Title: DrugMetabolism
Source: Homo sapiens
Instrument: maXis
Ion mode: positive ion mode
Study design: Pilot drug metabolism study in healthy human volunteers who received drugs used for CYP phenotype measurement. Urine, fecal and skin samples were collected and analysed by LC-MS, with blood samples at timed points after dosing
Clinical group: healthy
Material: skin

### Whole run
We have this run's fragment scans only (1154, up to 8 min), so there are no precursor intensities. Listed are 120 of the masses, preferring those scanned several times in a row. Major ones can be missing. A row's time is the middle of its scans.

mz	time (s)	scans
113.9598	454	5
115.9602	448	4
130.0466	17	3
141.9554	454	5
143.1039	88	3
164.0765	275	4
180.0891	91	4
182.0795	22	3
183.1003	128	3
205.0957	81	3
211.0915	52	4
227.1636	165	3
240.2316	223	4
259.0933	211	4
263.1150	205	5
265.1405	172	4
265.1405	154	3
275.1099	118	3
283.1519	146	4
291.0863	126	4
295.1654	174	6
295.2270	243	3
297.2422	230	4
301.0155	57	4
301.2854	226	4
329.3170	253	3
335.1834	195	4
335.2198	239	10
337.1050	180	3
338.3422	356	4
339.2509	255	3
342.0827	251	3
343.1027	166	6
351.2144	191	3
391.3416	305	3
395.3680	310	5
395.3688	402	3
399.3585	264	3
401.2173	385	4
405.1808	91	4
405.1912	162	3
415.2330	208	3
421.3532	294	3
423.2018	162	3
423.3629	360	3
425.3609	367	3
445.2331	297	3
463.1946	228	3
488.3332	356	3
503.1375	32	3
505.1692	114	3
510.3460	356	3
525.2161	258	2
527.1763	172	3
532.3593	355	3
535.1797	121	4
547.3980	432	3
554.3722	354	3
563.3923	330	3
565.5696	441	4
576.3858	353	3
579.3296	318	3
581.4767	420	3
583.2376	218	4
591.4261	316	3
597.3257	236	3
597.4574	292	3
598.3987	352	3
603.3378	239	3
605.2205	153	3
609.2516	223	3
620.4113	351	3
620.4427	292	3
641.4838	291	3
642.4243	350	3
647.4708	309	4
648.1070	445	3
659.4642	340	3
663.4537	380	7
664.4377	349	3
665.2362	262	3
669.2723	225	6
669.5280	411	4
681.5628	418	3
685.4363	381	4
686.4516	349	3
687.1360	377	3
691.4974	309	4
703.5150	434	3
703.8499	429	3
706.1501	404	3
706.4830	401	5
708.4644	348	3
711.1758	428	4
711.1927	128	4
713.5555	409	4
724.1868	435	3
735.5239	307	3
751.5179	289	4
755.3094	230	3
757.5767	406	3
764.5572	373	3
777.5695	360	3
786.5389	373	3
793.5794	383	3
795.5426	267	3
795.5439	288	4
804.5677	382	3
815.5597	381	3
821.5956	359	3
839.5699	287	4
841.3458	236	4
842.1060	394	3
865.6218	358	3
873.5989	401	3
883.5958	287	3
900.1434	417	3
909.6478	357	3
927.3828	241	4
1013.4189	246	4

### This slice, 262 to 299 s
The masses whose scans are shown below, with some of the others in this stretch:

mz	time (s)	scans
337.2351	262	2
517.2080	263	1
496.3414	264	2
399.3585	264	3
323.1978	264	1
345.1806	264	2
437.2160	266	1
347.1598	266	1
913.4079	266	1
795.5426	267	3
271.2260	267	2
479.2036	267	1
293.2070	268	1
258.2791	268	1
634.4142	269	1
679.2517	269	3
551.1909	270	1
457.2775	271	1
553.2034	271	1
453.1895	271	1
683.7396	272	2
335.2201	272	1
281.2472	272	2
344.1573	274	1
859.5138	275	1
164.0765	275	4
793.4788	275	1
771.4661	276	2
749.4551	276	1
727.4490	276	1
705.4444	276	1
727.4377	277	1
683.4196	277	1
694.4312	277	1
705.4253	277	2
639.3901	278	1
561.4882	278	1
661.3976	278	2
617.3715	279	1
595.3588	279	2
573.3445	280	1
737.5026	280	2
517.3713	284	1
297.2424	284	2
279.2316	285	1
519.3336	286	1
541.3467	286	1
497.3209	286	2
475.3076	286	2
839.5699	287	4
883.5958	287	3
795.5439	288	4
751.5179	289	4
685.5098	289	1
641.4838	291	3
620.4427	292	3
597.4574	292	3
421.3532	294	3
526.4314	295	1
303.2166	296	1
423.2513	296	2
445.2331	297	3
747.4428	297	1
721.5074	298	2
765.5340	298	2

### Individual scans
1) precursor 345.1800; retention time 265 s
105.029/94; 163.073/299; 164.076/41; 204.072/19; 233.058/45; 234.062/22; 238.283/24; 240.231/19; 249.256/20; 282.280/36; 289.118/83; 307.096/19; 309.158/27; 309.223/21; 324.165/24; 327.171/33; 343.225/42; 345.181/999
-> Tentative composition C19H25N2O4+.
Annotated peaks:
- m/z 345.181 C19H25N2O4+ precursor
- m/z 327.171 C19H23N2O3+ loss of H2O
- m/z 309.158 C19H21N2O2+ loss of 2 H2O
- m/z 289.118 C15H17N2O4+ loss of C4H8
- m/z 163.073 C10H11O2+ loss of C9H14N2O2
- m/z 105.029 C2H5N2O3+

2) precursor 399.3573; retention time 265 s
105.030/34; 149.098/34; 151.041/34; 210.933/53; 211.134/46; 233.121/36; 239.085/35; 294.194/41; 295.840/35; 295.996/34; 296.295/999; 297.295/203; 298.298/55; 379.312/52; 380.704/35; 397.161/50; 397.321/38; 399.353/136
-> [M+H]+ of C23H46N2O3; probably pendecamaine, CCCCCCCCCCCCCCCC(=O)NCCC[N+](C)(C)CC(=O)[O-] or a near isomer. This scan alone may not settle the call.
Annotated peaks:
- m/z 399.353 C23H47N2O3+ precursor
- m/z 296.295 C19H38NO+ loss of C4H9NO2

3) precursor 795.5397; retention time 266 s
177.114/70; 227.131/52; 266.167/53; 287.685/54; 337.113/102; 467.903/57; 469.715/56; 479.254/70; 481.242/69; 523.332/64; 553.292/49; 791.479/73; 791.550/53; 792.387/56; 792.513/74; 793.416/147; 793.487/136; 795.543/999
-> Tentative composition C39H80NaO14+. This ion alone may not settle the call.

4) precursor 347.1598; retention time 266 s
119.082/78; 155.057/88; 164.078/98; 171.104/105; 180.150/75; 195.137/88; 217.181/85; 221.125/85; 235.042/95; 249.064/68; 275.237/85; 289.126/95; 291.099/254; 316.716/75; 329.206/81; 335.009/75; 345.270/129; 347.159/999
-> Tentative composition C14H29NaO6P+. This scan alone may not settle the call.

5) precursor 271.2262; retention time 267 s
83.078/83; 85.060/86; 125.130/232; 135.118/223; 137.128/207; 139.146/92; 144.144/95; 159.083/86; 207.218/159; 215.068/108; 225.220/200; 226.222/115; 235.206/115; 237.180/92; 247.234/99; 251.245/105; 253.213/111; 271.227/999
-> Tentative composition C16H31O3+.

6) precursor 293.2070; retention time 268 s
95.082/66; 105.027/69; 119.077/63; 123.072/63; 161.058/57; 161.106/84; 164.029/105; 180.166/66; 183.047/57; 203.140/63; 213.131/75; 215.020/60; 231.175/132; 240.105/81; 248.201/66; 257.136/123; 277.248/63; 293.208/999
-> Tentative composition C16H30NaO3+. This ion alone may not settle the call.

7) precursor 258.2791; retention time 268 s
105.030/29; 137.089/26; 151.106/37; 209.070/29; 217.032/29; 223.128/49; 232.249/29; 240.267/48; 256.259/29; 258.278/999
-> Tentative composition C16H36NO+. This scan alone may not settle the call.

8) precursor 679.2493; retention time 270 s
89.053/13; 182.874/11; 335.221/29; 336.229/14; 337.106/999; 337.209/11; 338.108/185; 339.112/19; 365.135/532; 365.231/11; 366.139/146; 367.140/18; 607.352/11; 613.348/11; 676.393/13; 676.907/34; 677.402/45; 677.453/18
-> Tentative composition C38H40NaO10+. This ion alone may not settle the call.

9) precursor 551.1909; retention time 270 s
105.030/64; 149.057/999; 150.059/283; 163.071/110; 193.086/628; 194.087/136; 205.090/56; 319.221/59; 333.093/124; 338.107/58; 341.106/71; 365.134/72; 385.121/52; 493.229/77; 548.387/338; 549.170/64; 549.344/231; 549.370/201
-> Composition C30H31O10+; not identified further. This scan alone may not settle the call. Some main peaks are unassigned, so the spectrum may be mixed.

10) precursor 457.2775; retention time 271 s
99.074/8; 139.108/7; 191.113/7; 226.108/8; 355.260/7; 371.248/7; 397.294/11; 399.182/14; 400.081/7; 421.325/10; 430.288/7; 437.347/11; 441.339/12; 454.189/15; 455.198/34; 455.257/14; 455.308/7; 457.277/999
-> Composition C22H42NaO8+; not identified further. This ion alone may not settle the call.

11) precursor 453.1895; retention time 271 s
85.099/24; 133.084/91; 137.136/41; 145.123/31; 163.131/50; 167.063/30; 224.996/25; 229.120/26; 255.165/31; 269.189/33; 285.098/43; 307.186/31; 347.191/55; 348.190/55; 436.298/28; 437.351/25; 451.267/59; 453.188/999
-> By mass alone: 163.131 C8H19O3+, 145.123 C8H17O2+.

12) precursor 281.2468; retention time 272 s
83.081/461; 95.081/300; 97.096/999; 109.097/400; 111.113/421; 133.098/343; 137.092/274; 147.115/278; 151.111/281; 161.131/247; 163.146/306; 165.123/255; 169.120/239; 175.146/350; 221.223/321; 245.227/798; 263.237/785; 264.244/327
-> Composition C18H33O2+; not identified further. This scan alone may not settle the call. Some main peaks are unassigned, so the spectrum may be mixed.

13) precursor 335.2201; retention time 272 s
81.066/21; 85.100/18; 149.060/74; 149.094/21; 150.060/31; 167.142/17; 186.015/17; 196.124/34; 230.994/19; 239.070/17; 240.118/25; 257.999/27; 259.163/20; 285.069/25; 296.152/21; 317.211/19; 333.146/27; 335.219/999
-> Mass differences fit H2O to 317.211. By mass alone: 85.100 C6H13+.

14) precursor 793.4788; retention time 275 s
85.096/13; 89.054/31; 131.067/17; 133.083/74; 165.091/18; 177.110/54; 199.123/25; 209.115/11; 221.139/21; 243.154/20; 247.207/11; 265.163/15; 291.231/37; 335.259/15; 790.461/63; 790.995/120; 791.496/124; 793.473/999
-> Tentative composition C36H73O18+.

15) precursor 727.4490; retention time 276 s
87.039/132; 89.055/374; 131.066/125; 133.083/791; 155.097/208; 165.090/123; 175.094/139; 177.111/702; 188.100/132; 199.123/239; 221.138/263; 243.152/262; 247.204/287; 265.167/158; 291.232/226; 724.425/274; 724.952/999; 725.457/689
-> No confident match or formula.

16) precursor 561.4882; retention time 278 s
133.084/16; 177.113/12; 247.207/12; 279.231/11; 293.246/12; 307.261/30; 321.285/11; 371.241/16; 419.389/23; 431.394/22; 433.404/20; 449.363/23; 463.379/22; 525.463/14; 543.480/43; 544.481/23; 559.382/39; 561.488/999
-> Tentative composition C36H65O4+.
Annotated peaks:
- m/z 561.488 C36H65O4+ precursor
- m/z 543.480 C36H63O3+ loss of H2O
- m/z 525.463 C36H61O2+ loss of 2 H2O
- m/z 463.379 C29H51O4+ loss of C7H14
- m/z 449.363 C28H49O4+ loss of C8H16
- m/z 433.404 C29H53O2+ loss of C7H12O2
- m/z 419.389 C28H51O2+ loss of C8H14O2
- m/z 307.261 C20H35O2+
- m/z 293.246 C19H33O2+
- m/z 279.231 C18H31O2+
- m/z 247.207 C17H27O+

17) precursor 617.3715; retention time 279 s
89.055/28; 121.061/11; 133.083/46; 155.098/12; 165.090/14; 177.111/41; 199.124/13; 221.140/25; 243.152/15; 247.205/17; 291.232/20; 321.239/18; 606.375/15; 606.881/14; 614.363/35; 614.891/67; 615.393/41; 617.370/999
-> Tentative composition C28H57O14+. This scan alone may not settle the call.

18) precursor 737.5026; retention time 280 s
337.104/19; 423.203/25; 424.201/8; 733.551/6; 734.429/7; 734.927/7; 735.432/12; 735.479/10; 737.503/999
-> Tentative composition C36H74NaO13+. This scan alone may not settle the call.

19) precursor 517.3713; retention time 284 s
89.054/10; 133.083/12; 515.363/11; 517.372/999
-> Tentative composition C26H54NaO8+. This scan alone may not settle the call.

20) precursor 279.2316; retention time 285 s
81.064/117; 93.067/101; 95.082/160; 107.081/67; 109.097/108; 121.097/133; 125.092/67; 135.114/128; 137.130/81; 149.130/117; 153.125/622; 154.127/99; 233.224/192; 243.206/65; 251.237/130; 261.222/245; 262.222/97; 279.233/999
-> Composition C18H31O2+; not identified further. This scan alone may not settle the call.

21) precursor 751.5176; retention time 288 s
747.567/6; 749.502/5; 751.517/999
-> Composition C37H76NaO13+; not identified further. This ion alone may not settle the call.

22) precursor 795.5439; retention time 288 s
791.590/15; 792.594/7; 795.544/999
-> Tentative composition C39H80NaO14+. This ion alone may not settle the call.

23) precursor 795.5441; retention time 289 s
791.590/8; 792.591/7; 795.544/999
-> Tentative composition C39H80NaO14+. This ion alone may not settle the call.

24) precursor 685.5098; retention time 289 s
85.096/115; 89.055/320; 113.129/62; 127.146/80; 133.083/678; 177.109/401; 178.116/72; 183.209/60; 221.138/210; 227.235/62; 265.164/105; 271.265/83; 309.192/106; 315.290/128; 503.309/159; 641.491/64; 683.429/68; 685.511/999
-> Tentative composition C35H73O12+. This scan alone may not settle the call.
Annotated peaks:
- m/z 685.511 C35H73O12+ precursor
- m/z 503.309 C22H47O12+ loss of C13H26
- m/z 315.290 C19H39O3+
- m/z 309.192 C14H29O7+
- m/z 271.265 C17H35O2+
- m/z 265.164 C12H25O6+
- m/z 227.235 C15H31O+
- m/z 221.138 C10H21O5+
- m/z 183.209 C13H27+
- m/z 177.109 C8H17O4+
- m/z 127.146 C9H19+
Possible structures for C35H72O12 [M+H]+ (probability):
- 0.25 CCCCCCCCCCCCCOCCOCCOCCOCCOCCOCCOCCOCCOCCOCCOCCO
- 0.75 other

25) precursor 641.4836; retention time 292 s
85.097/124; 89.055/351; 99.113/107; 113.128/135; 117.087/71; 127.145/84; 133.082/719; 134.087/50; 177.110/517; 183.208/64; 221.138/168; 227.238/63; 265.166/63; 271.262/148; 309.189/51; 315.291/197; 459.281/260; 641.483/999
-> Composition C33H69O11+; not identified further.

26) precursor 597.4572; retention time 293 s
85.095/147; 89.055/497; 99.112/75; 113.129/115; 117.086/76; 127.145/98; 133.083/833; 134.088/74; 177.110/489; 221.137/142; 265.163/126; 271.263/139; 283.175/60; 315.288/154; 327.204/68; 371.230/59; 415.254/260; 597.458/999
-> Ion C31H65O10+, likely [M+H]+ of C31H64O10; structure open.

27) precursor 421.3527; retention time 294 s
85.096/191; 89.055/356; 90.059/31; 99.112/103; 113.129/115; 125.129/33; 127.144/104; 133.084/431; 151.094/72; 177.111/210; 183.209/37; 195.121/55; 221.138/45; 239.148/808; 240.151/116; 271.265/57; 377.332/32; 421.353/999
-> Composition C23H49O6+; not identified further. This scan alone may not settle the call.

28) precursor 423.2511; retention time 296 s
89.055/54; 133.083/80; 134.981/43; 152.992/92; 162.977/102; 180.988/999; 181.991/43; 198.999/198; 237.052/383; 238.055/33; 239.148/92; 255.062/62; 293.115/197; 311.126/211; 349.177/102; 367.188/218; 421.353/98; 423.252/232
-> [M+H]+ of C20H39O7P, probably dibutyl 2-dibutoxyphosphorylbutanedioate, CCCCOC(=O)CC(C(=O)OCCCC)P(=O)(OCCCC)OCCCC.
Annotated peaks:
- m/z 423.252 C20H40O7P+ precursor
- m/z 367.188 C16H32O7P+ loss of C4H8
- m/z 349.177 C16H30O6P+ loss of C4H10O
- m/z 311.126 C12H24O7P+ loss of C8H16
- m/z 293.115 C12H22O6P+ loss of C8H18O
- m/z 255.062 C8H16O7P+ loss of C12H24
- m/z 237.052 C8H14O6P+ loss of C12H26O
- m/z 198.999 C4H8O7P+
- m/z 180.988 C4H6O6P+
- m/z 162.977 C4H4O5P+
Possible structures for C20H39O7P [M+H]+ (probability):
- 0.76 dibutyl 2-dibutoxyphosphorylbutanedioate, CCCCOC(=O)CC(C(=O)OCCCC)P(=O)(OCCCC)OCCCC
- 0.24 other

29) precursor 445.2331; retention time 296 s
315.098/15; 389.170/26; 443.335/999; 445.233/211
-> Comes out with scan 28, and the two masses fit one molecule, C20H39O7P, as [M+H]+ there and [M+Na]+ here. The ion is then C20H39NaO7P+.

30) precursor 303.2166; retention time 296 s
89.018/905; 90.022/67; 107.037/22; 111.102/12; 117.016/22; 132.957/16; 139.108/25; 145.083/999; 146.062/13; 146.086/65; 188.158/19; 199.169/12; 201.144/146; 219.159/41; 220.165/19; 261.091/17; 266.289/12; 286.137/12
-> Composition C16H31O5+; not identified further. This scan alone may not settle the call. Some main peaks are unassigned, so the spectrum may be mixed.

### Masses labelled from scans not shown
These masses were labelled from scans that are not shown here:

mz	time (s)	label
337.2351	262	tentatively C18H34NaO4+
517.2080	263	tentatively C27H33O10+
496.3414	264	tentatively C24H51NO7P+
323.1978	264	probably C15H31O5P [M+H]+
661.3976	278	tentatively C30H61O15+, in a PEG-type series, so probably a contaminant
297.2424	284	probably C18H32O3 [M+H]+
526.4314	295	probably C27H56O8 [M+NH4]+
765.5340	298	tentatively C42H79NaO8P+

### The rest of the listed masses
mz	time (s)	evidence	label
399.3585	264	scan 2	likely pendecamaine or an isomer, C23H46N2O3 [M+H]+, usually a lab contaminant
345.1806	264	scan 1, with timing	tentatively C19H25N2O4+, though it may just be [M+Na]+ of the molecule that gives 323.1978 (C15H31O5P)
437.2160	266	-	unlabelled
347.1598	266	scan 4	tentatively C14H29NaO6P+
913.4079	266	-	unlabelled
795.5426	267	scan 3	tentatively C39H80NaO14+
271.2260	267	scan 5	tentatively C16H31O3+
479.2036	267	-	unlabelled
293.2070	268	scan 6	tentatively C16H30NaO3+
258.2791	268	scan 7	tentatively C16H36NO+
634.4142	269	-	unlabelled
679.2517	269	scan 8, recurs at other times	tentatively C38H40NaO10+ (perhaps background, or a peak's tail)
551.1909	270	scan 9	probably C30H31O10+ (the spectrum may be mixed)
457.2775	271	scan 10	probably C22H42NaO8+
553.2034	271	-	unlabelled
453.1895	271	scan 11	unlabelled
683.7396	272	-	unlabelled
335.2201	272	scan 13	unlabelled
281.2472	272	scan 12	probably C18H33O2+ (the spectrum may be mixed)
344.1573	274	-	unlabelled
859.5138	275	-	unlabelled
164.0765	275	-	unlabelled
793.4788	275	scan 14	tentatively C36H73O18+, in a PEG-type series, so probably a contaminant
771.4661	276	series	probably an ethoxylated polymer, one of a series 44.026 Da apart in neutral mass
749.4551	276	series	probably an ethoxylated polymer, one of a series 44.026 Da apart in neutral mass
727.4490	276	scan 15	unlabelled
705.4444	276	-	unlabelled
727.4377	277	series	probably an ethoxylated polymer, one of a series 44.026 Da apart in neutral mass
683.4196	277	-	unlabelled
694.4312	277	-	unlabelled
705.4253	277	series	probably an ethoxylated polymer, one of a series 44.026 Da apart in neutral mass
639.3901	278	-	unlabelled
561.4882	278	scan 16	tentatively C36H65O4+
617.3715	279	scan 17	tentatively C28H57O14+, in a PEG-type series, so probably a contaminant
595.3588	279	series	probably an ethoxylated polymer, one of a series 44.026 Da apart in neutral mass
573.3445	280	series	probably an ethoxylated polymer, one of a series 44.026 Da apart in neutral mass
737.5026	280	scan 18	tentatively C36H74NaO13+
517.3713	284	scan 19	tentatively C26H54NaO8+
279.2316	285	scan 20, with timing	probably [M+H-H2O]+ of the molecule that gives 297.2424 (C18H32O3)
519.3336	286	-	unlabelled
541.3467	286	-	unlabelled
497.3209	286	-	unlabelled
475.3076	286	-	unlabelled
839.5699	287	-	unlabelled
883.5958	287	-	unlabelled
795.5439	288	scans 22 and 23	tentatively C39H80NaO14+
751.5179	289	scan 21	probably C37H76NaO13+
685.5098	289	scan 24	tentatively C35H73O12+
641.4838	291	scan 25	probably C33H69O11+
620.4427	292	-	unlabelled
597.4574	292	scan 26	probably C31H64O10 [M+H]+
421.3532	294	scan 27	probably C23H49O6+
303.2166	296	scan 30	probably C16H31O5+ (the spectrum may be mixed)
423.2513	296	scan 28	likely dibutyl 2-dibutoxyphosphorylbutanedioate, C20H39O7P [M+H]+, usually a lab contaminant
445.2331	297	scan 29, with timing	probably [M+Na]+ of the molecule that gives 423.2513 (likely dibutyl 2-dibutoxyphosphorylbutanedioate), usually a lab contaminant
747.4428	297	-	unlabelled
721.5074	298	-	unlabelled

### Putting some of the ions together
- At 284 s, 2 masses probably come from one molecule, C18H32O3: 297.2424 [M+H]+ and 279.2316 [M+H-H2O]+.
- At 296 s, 2 masses probably come from one molecule, likely dibutyl 2-dibutoxyphosphorylbutanedioate (C20H39O7P), usually a lab contaminant: 423.2513 [M+H]+ and 445.2331 [M+Na]+.